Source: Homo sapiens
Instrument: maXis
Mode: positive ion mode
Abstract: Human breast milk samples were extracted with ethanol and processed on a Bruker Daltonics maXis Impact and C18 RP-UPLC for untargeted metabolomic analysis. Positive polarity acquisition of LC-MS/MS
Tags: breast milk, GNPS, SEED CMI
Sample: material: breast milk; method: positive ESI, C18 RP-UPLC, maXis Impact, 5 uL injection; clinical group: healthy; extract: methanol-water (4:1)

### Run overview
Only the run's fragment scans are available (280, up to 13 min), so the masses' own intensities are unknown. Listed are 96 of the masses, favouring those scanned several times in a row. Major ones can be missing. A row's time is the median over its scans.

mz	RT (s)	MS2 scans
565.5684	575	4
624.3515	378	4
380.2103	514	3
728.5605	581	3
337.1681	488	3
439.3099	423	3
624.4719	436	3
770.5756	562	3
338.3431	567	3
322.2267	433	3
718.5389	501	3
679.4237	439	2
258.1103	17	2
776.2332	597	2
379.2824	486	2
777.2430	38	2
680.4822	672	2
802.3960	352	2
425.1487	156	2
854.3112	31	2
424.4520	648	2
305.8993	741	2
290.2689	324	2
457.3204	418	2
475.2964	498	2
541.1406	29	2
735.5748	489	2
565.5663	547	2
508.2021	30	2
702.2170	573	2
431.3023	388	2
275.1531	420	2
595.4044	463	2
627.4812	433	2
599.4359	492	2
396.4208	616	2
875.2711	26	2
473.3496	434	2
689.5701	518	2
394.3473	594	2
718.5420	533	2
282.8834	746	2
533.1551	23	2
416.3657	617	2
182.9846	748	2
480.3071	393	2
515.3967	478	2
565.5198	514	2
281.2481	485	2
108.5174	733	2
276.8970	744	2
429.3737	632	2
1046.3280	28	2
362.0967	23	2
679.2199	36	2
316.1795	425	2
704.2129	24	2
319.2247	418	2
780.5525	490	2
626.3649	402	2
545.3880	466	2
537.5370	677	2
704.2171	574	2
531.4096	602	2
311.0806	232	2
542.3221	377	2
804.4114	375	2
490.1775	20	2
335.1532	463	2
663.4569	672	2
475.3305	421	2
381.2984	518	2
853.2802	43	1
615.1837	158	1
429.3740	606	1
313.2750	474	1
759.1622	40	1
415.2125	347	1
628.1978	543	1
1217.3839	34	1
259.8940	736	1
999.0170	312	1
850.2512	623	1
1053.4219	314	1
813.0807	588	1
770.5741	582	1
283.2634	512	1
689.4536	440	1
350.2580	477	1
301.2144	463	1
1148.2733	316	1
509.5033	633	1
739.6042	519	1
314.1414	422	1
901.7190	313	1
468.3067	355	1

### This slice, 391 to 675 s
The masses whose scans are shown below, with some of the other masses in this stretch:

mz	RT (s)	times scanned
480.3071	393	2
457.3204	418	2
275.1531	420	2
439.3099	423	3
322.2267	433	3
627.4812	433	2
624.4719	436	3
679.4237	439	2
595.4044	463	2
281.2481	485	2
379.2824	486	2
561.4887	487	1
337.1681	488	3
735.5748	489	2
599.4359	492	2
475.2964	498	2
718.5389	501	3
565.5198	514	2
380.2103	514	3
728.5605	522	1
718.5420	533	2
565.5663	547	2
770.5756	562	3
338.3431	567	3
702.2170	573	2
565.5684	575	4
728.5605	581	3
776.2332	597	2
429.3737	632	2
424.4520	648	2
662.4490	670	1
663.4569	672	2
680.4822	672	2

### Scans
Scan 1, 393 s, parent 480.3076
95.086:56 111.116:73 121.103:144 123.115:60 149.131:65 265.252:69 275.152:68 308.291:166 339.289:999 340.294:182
LPE 18:1, C23H46NO7P, [M+H]+; lysophosphatidylethanolamine by its class-specific fragments. The chain is known only by its carbons and double bonds.
Peaks: m/z 339.289 C21H39O3+ loss of C2H8NO4P | m/z 265.252 C18H33O+ | m/z 111.116 C8H15+ | m/z 95.086 C7H11+

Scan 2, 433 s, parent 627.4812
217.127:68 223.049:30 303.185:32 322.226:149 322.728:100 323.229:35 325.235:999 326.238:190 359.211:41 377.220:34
Ion formula C34H68NaO8+; adduct and structure open. Likely class: Glycerolipids.
Peaks: m/z 325.235 C17H34NaO4+

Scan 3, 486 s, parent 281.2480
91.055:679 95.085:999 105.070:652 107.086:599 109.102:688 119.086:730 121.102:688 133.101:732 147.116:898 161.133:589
Ion formula C18H33O2+; adduct and structure open.
Peaks: m/z 133.101 C10H13+ | m/z 121.102 C9H13+ loss of C9H20O2 | m/z 119.086 C9H11+ | m/z 109.102 C8H13+ loss of C10H20O2 | m/z 107.086 C8H11+ loss of C10H22O2 | m/z 105.070 C8H9+ | m/z 95.085 C7H11+ loss of C11H22O2

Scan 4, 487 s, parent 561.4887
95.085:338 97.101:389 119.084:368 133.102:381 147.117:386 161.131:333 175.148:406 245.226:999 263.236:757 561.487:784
Ion formula C36H65O4+; adduct and structure open.
Peaks: m/z 561.487 C36H65O4+ precursor | m/z 263.236 C18H31O+ | m/z 245.226 C18H29+ | m/z 175.148 C13H19+ | m/z 147.117 C11H15+ | m/z 133.102 C10H13+ | m/z 97.101 C7H13+ | m/z 95.085 C7H11+

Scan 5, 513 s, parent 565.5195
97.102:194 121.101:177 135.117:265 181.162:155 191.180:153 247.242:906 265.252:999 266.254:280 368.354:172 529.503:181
Ion formula C36H69O4+; adduct and structure open. Likely class: Fatty Acyls.
Peaks: m/z 265.252 C18H33O+ | m/z 247.242 C18H31+ | m/z 191.180 C14H23+ | m/z 135.117 C10H15+ | m/z 121.101 C9H13+

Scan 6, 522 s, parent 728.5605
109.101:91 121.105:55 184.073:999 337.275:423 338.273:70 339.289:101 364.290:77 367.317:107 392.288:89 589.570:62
Tentative composition C41H79NO7P+.
Peaks: m/z 339.289 C21H39O3+ | m/z 337.275 C21H37O3+ | m/z 184.073 C5H15NO4P+ | m/z 109.101 C8H13+

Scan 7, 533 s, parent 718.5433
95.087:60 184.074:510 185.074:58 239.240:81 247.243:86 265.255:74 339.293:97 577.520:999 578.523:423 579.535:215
Ion formula C39H77NO8P+; adduct and structure open.
Peaks: m/z 579.535 C37H71O4+ loss of C2H6NO4P | m/z 577.520 C37H69O4+ loss of C2H8NO4P | m/z 247.243 C18H31+ | m/z 184.074 C5H15NO4P+

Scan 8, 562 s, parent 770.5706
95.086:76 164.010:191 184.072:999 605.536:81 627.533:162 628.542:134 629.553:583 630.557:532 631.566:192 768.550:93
Ion formula C43H81NO8P+; adduct and structure open.
Peaks: m/z 631.566 C41H75O4+ loss of C2H6NO4P | m/z 630.557 C37H77NO4P+ loss of C6H4O4 | m/z 629.553 C41H73O4+ loss of C2H8NO4P | m/z 628.542 C37H75NO4P+ loss of C6H6O4 | m/z 627.533 C41H71O4+ | m/z 164.010 C4H7NO4P+ | m/z 95.086 C7H11+

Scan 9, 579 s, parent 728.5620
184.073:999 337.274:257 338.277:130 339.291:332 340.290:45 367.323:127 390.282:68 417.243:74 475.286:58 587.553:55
Ion formula C41H79NO7P+; adduct and structure open.
Peaks: m/z 587.553 C36H76O3P+ loss of C5H3NO4 | m/z 367.323 C26H41N+• | m/z 339.291 C21H39O3+ | m/z 337.274 C21H37O3+ | m/z 184.073 C5H15NO4P+

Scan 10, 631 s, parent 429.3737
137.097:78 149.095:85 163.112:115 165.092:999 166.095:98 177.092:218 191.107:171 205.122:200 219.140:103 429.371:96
Ion formula C29H49O2+; adduct and structure open. Likely class: Prenol lipids.
Peaks: m/z 429.371 C29H49O2+ precursor | m/z 205.122 C13H17O2+ | m/z 191.107 C12H15O2+ | m/z 177.092 C11H13O2+ | m/z 165.092 C10H13O2+ | m/z 163.112 C11H15O+ | m/z 137.097 C9H13O+
Possible structures for C29H48O2 [M+H]+ (probability): Cc1c(C)c2c(c(C)c1O)CCC(C)(C=CCC(C)CCCC(C)CCCC(C)C)O2: 26% | not listed: 74%

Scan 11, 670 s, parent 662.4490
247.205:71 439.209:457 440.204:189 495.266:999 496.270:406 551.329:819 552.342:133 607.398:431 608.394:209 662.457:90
Tentative composition C34H64NO11+. This spectrum alone may not be enough to confirm it.
Peaks: m/z 608.394 C34H56O9+• | m/z 247.205 C17H27O+

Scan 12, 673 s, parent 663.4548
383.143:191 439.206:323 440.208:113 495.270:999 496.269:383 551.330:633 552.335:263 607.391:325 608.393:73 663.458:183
Neutral formula C42H63O4P ([M+H]+); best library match Tris(2,4-di-tert-butylphenyl)phosphate, SMILES CC(C)(C)c1ccc(OP(=O)(Oc2ccc(C(C)(C)C)cc2C(C)(C)C)Oc2ccc(C(C)(C)C)cc2C(C)(C)C)c(C(C)(C)C)c1.
Peaks: m/z 663.458 C42H64O4P+ precursor | m/z 607.391 C38H56O4P+ loss of C4H8 | m/z 551.330 C34H48O4P+ loss of C8H16

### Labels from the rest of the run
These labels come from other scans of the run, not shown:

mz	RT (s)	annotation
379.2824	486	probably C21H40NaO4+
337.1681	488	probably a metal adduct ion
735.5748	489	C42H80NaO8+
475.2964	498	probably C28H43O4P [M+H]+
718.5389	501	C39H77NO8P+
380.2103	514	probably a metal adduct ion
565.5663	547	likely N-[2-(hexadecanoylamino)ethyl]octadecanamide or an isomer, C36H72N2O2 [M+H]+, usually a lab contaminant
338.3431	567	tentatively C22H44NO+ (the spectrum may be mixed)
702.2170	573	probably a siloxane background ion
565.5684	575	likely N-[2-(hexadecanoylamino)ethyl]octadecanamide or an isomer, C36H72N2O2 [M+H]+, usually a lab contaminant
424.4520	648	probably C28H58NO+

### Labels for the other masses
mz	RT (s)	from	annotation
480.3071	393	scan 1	LPE 18:1, C23H46NO7P [M+H]+
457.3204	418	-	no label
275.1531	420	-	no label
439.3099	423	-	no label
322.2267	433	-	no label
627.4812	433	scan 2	C34H68NaO8+
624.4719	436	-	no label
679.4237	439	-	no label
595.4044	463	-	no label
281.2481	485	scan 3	C18H33O2+
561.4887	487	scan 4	C36H65O4+
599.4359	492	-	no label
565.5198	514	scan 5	C36H69O4+
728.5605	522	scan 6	tentatively C41H79NO7P+
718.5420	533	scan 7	C39H77NO8P+
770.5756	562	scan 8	C43H81NO8P+
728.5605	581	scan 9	C41H79NO7P+
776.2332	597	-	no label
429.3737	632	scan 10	C29H49O2+
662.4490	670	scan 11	tentatively C34H64NO11+
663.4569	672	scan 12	putatively Tris(2,4-di-tert-butylphenyl)phosphate, C42H63O4P [M+H]+, usually a lab contaminant
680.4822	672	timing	probably [M+NH4]+ of the molecule that gives 663.4569 (putatively Tris(2,4-di-tert-butylphenyl)phosphate), usually a lab contaminant

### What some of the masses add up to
- At 672 s, 2 masses probably come from one molecule, putatively Tris(2,4-di-tert-butylphenyl)phosphate (C42H63O4P), usually a lab contaminant: 663.4569 [M+H]+ and 680.4822 [M+NH4]+.